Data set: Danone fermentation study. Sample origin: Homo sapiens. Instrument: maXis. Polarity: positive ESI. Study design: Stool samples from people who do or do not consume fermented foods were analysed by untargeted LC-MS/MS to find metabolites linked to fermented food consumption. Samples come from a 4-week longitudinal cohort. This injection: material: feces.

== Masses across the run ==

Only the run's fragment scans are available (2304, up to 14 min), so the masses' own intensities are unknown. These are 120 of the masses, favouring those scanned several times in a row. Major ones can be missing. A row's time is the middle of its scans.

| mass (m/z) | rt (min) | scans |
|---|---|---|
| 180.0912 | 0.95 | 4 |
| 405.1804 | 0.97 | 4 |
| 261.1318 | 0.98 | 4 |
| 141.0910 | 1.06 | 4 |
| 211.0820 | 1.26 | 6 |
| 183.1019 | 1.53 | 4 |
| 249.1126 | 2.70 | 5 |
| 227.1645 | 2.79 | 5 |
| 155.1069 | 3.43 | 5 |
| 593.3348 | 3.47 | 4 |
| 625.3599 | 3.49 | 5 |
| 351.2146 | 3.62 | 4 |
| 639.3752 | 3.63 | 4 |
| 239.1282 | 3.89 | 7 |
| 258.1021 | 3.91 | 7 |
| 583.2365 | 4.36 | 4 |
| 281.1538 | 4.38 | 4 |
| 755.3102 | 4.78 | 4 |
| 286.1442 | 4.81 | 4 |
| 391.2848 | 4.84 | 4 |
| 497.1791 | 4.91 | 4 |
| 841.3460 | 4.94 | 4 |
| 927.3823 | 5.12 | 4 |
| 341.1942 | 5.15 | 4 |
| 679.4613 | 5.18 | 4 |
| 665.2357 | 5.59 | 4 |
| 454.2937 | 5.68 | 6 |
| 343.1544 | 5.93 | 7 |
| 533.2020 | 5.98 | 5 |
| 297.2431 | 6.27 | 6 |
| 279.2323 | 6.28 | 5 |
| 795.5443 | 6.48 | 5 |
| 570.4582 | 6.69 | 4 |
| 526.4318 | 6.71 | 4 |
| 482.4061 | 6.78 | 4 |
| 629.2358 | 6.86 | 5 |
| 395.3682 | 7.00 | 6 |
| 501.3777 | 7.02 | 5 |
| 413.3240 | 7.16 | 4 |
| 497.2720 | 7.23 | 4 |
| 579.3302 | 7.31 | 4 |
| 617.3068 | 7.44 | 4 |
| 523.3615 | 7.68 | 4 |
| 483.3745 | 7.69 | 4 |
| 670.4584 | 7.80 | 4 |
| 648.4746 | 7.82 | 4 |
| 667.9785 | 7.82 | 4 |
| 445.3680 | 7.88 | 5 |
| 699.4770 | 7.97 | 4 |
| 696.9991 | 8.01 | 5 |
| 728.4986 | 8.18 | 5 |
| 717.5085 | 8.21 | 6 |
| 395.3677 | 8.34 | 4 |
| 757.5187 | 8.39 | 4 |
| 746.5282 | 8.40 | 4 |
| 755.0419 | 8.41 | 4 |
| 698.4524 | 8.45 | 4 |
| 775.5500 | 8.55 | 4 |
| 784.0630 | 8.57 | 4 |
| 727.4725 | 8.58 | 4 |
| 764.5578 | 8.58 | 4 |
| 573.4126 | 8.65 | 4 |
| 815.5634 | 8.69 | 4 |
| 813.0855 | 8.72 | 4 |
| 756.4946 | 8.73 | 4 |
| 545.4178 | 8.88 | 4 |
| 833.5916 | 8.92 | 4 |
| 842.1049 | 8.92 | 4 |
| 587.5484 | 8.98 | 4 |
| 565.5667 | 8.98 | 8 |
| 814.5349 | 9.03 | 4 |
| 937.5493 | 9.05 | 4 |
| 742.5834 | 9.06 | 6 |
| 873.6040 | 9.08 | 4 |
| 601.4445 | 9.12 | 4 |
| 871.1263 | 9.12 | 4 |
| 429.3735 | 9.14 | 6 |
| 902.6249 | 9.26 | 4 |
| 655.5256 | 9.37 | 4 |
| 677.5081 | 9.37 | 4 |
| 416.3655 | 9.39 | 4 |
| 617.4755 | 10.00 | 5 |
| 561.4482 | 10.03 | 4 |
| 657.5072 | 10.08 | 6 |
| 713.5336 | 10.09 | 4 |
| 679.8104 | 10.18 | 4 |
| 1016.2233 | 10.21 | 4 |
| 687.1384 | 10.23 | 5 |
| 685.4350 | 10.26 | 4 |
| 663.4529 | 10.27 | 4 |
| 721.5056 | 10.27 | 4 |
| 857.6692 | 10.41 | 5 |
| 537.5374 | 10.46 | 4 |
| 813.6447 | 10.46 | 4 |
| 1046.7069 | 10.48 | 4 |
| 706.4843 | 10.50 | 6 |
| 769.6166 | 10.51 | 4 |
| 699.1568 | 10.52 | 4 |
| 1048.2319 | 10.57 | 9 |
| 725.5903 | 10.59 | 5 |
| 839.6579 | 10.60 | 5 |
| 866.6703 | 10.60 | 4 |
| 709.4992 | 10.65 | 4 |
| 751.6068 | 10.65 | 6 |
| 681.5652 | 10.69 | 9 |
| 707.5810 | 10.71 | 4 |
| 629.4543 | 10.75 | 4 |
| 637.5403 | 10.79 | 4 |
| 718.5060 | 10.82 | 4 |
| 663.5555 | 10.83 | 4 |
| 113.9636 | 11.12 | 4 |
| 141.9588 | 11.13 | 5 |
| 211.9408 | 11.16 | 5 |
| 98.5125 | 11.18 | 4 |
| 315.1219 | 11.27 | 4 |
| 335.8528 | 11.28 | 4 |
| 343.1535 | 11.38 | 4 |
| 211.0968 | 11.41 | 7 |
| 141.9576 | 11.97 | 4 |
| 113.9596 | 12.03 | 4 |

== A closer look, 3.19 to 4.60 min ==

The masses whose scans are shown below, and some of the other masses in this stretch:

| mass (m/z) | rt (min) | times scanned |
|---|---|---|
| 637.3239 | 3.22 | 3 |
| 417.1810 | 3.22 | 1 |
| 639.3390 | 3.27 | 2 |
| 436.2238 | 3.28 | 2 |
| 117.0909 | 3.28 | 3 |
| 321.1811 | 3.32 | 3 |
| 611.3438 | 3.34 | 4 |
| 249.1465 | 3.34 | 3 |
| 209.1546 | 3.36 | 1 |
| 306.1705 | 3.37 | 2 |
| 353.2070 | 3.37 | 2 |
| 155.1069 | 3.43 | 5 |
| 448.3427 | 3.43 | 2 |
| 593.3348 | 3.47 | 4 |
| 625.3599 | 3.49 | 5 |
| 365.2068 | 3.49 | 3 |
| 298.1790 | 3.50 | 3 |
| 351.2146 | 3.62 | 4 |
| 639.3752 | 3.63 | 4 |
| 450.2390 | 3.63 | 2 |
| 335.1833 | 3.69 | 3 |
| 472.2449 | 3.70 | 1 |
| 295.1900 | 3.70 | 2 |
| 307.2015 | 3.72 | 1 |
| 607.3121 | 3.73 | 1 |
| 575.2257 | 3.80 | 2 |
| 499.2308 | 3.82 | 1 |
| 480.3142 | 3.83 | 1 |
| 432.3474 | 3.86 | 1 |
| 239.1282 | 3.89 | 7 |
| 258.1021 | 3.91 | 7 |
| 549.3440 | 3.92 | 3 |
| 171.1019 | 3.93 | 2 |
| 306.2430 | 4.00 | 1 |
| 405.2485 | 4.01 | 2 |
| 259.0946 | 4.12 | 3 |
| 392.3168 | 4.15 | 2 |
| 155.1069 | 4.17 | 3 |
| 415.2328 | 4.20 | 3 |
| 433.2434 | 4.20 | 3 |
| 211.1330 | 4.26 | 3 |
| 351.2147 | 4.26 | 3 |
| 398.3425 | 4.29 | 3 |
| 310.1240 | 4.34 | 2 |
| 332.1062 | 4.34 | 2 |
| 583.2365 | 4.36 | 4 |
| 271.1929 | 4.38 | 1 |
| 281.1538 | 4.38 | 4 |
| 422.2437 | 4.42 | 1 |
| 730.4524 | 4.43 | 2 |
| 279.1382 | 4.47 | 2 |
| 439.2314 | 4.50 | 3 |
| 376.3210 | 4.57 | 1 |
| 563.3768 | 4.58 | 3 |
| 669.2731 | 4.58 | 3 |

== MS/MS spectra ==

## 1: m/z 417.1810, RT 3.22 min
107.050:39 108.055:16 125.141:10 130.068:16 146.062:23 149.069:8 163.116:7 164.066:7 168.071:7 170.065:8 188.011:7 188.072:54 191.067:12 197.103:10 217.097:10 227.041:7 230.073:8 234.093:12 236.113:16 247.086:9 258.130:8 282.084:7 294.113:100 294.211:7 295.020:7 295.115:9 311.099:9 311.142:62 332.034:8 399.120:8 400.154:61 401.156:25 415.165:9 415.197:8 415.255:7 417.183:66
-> Ion C25H25N2O4+, likely [M+H]+ of C25H24N2O4; structure open. This scan alone may not settle the call.
Peak assignments:
188.072: C11H10NO2+
217.097: C12H13N2O2+
234.093: C16H12NO+
247.086: C16H11N2O+
258.130: C19H16N+
294.113: C18H16NO3+
400.154: C25H22NO4+ (NH3 lost)
417.183: C25H25N2O4+ (precursor)

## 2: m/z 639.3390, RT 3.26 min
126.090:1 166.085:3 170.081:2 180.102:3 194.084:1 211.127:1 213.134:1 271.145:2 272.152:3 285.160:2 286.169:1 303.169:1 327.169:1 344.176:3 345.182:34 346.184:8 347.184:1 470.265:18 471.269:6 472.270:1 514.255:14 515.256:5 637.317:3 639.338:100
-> Best ion formula, uncertain: C34H47N4O8+.
Peak assignments:
170.081: C8H12NO3+
180.102: C10H14NO2+
271.145: C16H19N2O2+
272.152: C13H22NO5+
285.160: C17H21N2O2+
344.176: C22H22N3O+
345.182: C19H25N2O4+
470.265: C26H36N3O5+
514.255: C27H36N3O7+
639.338: C34H47N4O8+ (precursor)

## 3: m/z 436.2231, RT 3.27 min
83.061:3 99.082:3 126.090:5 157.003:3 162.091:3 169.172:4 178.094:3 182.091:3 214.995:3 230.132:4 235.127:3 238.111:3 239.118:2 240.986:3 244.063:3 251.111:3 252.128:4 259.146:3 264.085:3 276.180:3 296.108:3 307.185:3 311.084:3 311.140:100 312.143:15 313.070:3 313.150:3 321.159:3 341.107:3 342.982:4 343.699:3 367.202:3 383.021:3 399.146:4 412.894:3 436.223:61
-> Ion C25H30N3O4+, likely [M+H]+ of C25H29N3O4; structure open.
Peak assignments:
311.140: C18H19N2O3+
436.223: C25H30N3O4+ (precursor)

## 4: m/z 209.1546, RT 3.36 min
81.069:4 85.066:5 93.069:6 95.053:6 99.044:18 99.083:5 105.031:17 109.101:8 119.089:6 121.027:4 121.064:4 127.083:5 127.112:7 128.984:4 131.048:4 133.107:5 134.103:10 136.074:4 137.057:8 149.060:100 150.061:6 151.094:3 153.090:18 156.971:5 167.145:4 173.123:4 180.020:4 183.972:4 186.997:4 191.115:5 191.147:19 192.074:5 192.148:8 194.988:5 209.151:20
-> The ion is C13H21O2+. This scan alone may not settle the call. Much of the strong signal is not assigned to this ion.

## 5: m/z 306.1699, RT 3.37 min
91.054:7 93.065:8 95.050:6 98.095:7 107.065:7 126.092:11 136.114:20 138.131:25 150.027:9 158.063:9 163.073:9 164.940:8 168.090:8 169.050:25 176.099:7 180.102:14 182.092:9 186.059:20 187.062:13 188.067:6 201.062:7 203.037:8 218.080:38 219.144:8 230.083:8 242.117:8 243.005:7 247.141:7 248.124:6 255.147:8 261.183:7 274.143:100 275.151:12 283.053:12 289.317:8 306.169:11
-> Best ion formula, uncertain: C17H24NO4+.
Peak assignments:
91.054: C7H7+
95.050: C6H7O+
126.092: C7H12NO+
169.050: C8H9O4+
180.102: C10H14NO2+
218.080: C12H12NO3+ (C5H12O lost)
242.117: C15H16NO2+
274.143: C16H20NO3+ (CH4O lost)
306.169: C17H24NO4+ (precursor)

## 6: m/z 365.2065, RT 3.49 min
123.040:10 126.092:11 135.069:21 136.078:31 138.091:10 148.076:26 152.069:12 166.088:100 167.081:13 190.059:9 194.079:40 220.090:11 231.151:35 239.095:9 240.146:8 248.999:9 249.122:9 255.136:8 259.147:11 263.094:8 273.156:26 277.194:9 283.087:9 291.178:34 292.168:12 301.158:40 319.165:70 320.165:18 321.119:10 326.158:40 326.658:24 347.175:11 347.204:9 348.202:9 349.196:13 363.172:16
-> Best ion formula, uncertain: C19H29N2O5+. This scan alone may not settle the call.

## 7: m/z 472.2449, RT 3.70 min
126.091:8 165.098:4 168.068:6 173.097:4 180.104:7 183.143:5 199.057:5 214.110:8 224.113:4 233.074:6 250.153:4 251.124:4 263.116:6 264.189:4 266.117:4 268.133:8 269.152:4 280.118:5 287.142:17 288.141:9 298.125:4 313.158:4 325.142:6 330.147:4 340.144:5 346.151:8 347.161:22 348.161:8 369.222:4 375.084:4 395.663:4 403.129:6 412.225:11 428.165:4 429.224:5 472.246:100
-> Ion C25H34N3O6+, likely [M+H]+ of C25H33N3O6; structure open. This scan alone may not settle the call.
Peak assignments:
126.091: C7H12NO+
173.097: C12H13O+
214.110: C13H14N2O+•
224.113: C8H18NO6+
251.124: C9H19N2O6+
263.116: C14H17NO4+•
264.189: C20H24+•
266.117: C17H16NO2+
268.133: C17H18NO2+
269.152: C13H21N2O4+
280.118: C14H18NO5+
313.158: C23H21O+
325.142: C15H21N2O6+
330.147: C17H20N3O4+
340.144: C22H18N3O+
346.151: C18H22N2O5+•
347.161: C18H23N2O5+
348.161: C22H22NO3+
412.225: C23H30N3O4+ (C2H4O2 lost)
472.246: C25H34N3O6+ (precursor)

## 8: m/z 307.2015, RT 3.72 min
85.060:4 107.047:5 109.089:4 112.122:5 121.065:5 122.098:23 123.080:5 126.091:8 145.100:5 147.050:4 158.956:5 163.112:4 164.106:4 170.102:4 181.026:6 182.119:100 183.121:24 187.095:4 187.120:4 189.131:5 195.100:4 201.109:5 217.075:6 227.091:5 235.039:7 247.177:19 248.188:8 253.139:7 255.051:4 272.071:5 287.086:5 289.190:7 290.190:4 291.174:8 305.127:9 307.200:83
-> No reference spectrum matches. Tentative formulas, best first: C17H27N2O3+, score 0.65. The first would be C17H26N2O3 as [M+H]+. Under C17H27N2O3+: fragments: 182.119 C10H16NO2+, 123.080 C8H11O+, 122.098 C8H12N+, 121.065 C8H9O+.

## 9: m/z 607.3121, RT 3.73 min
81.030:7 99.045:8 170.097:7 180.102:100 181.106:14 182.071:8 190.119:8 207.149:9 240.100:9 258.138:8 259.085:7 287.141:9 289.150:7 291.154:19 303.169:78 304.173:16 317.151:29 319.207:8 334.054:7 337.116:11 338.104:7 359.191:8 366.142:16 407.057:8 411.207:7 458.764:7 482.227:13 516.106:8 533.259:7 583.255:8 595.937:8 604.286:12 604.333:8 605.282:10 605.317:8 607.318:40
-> Best ion formula, uncertain: C33H43N4O7+.
Peak assignments:
170.097: C12H12N+
180.102: C10H14NO2+
182.071: C11H8N3+
190.119: C7H16N3O3+
207.149: C12H19N2O+
287.141: C16H19N2O3+
289.150: C11H21N4O5+
317.151: C17H21N2O4+
319.207: C23H27O+
337.116: C14H17N4O6+
338.104: C19H16NO5+
366.142: C17H22N2O7+•
411.207: C27H27N2O2+
607.318: C33H43N4O7+ (precursor)
Structure candidates for C33H42N4O7 [M+H]+, most likely first:
C=CC1=C(C)C(Cc2[nH]c(Cc3[nH]c(C=C4NC(=O)C(C)C4CC)c(C)c3CCC(=O)O)c(CCC(=O)O)c2C)N2OC12O (0.05)
CCC1C(=Cc2[nH]c(Cc3[nH]c(CC4NC(=O)C(C=CO)=C4C)c(C)c3CCC(=O)O)c(CCC(=O)O)c2C)NC(=O)C1C (0.03)
CC=C1C(=O)NC(Cc2[nH]c(Cc3[nH]c(C=C4NC(=O)C(C)C4CC)c(C)c3CCC(=O)O)c(CCC(=O)O)c2C)C1=CO (0.03)
other (0.89)

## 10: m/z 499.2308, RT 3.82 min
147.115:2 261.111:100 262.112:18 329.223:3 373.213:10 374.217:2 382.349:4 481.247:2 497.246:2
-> The ion is C26H36NaO8+. This scan alone may not settle the call.
Peak assignments:
261.111: C13H18NaO4+
373.213: C24H30NaO2+

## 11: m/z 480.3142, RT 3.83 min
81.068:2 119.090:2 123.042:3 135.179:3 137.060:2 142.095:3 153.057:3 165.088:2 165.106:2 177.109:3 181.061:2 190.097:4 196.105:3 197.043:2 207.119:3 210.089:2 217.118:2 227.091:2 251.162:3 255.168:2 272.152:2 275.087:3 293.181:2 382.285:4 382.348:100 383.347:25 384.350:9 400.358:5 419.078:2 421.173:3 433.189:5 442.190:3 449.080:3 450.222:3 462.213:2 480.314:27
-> Best ion formula, uncertain: C27H46NO4S+. This scan alone may not settle the call.
Peak assignments:
382.348: C27H44N+ (H2O4S lost)
400.358: C27H46NO+ (SO3 lost)
480.314: C27H46NO4S+ (precursor)

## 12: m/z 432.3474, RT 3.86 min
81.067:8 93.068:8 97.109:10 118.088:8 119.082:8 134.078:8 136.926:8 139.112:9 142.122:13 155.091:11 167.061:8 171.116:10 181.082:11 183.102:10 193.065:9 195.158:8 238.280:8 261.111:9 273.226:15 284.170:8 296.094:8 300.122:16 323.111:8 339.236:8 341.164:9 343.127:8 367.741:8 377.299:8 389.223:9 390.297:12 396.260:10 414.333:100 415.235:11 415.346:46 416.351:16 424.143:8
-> The ion is C27H46NO3+.

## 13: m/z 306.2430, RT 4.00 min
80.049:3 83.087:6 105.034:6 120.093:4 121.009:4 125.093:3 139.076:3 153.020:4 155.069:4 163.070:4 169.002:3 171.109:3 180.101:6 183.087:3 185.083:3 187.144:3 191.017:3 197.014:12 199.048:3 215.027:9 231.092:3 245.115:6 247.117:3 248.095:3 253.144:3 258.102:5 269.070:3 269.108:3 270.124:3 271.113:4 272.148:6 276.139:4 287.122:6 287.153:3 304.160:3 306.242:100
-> Best ion formula, uncertain: C19H32NO2+.

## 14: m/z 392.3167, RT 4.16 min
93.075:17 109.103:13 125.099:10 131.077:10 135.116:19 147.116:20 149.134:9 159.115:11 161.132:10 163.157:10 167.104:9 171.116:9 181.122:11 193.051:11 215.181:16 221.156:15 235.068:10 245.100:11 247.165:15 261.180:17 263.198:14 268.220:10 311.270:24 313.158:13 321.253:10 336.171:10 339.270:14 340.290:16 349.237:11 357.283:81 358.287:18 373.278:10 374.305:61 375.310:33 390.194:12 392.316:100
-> The ion is C24H42NO3+.

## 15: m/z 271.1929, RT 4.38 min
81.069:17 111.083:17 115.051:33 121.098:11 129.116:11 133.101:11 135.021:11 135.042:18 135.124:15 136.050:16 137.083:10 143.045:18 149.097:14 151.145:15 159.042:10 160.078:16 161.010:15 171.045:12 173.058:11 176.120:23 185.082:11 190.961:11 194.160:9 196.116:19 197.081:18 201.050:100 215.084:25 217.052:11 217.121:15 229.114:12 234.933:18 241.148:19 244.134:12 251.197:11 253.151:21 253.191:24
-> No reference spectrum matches. No confident formula. Fragments with one fitting formula: 81.069 C6H9+.

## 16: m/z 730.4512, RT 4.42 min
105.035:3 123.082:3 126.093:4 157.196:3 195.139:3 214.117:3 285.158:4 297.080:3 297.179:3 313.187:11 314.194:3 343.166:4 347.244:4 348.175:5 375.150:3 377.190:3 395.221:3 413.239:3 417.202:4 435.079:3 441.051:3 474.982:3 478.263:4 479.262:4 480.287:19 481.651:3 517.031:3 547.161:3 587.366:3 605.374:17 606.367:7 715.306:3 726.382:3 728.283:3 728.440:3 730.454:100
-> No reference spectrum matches. No confident formula. Fragments with one fitting formula: 157.196 C11H25+, 126.093 C7H12NO+.

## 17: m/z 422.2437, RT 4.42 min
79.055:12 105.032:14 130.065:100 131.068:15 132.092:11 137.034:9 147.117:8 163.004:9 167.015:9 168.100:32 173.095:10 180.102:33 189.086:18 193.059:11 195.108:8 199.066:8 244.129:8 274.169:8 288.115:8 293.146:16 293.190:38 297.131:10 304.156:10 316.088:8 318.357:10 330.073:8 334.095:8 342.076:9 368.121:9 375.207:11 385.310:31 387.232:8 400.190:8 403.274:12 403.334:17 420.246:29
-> Best ion formula, uncertain: C25H32N3O3+.

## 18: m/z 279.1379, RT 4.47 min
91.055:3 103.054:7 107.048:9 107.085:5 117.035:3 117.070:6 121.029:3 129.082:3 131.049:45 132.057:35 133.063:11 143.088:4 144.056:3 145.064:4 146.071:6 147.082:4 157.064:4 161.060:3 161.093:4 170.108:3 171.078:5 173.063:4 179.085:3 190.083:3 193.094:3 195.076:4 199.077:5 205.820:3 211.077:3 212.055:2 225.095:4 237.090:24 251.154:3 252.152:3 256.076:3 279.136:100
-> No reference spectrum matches. No confident formula. Fragments with one fitting formula: 146.071 C8H8N3+, 117.070 C9H9+, 107.085 C8H11+, 103.054 C8H7+, 91.055 C7H7+.

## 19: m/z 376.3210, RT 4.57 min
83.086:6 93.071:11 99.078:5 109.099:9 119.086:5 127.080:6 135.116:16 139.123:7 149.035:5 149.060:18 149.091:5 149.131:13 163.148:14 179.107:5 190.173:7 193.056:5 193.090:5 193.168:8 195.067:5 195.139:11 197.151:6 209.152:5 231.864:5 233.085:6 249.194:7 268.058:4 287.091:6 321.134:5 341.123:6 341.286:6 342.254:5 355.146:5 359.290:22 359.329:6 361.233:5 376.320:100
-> Best ion formula, uncertain: C24H42NO2+.

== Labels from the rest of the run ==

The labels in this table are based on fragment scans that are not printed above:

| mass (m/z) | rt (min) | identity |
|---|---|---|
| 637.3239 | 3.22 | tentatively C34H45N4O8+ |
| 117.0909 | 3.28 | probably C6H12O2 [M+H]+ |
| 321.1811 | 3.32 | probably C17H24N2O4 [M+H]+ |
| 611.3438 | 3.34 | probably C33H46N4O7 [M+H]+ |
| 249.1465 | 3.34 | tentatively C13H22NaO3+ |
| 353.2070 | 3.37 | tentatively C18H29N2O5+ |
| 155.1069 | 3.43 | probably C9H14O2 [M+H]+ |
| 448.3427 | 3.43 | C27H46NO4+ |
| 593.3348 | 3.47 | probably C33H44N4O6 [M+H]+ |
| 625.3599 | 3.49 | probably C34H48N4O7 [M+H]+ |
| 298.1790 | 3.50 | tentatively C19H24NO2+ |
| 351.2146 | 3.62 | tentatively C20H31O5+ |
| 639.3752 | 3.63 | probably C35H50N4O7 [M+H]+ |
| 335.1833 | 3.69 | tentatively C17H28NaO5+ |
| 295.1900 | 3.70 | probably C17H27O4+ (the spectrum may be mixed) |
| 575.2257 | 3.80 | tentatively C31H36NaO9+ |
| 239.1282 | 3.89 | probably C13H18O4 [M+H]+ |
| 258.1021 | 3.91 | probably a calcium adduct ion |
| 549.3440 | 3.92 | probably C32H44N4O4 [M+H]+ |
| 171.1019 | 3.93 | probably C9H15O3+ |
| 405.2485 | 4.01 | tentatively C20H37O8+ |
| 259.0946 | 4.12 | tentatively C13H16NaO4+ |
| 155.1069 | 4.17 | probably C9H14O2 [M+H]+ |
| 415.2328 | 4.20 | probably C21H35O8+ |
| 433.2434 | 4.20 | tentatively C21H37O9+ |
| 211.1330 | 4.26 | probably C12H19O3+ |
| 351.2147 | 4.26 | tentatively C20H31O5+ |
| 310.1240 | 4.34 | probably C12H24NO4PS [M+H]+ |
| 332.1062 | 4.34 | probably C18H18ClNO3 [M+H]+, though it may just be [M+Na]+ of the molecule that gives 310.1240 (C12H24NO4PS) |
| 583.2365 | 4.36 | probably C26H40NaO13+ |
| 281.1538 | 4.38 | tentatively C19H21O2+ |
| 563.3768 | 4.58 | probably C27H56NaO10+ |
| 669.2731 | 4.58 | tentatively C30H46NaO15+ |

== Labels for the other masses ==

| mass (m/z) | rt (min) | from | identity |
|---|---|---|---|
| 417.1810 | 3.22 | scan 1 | probably C25H24N2O4 [M+H]+ |
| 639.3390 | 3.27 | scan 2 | tentatively C34H47N4O8+ |
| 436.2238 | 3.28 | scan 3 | probably C25H29N3O4 [M+H]+ |
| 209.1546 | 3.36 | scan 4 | probably C13H21O2+ (the spectrum may be mixed) |
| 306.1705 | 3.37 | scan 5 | tentatively C17H24NO4+ |
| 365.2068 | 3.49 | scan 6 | tentatively C19H29N2O5+ |
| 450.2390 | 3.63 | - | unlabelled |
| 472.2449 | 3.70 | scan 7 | probably C25H33N3O6 [M+H]+ |
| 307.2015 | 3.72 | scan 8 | unlabelled |
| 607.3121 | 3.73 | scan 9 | tentatively C33H43N4O7+ |
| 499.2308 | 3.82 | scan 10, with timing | probably [2M+Na]+ of the molecule that gives 239.1282 (C13H18O4) |
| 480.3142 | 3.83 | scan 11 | tentatively C27H46NO4S+ |
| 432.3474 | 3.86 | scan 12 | probably C27H46NO3+ |
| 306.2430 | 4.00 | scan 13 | tentatively C19H32NO2+ |
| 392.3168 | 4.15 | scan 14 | probably C24H42NO3+ |
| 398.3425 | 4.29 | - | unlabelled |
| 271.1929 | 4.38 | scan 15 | unlabelled |
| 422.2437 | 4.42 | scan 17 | tentatively C25H32N3O3+ |
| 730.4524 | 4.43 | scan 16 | unlabelled |
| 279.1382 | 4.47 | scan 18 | unlabelled |
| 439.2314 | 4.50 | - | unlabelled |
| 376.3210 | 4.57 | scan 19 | tentatively C24H42NO2+ |

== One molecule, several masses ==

- At 3.89 min, 2 masses probably come from one molecule, C13H18O4: 239.1282 [M+H]+ and 499.2308 [2M+Na]+.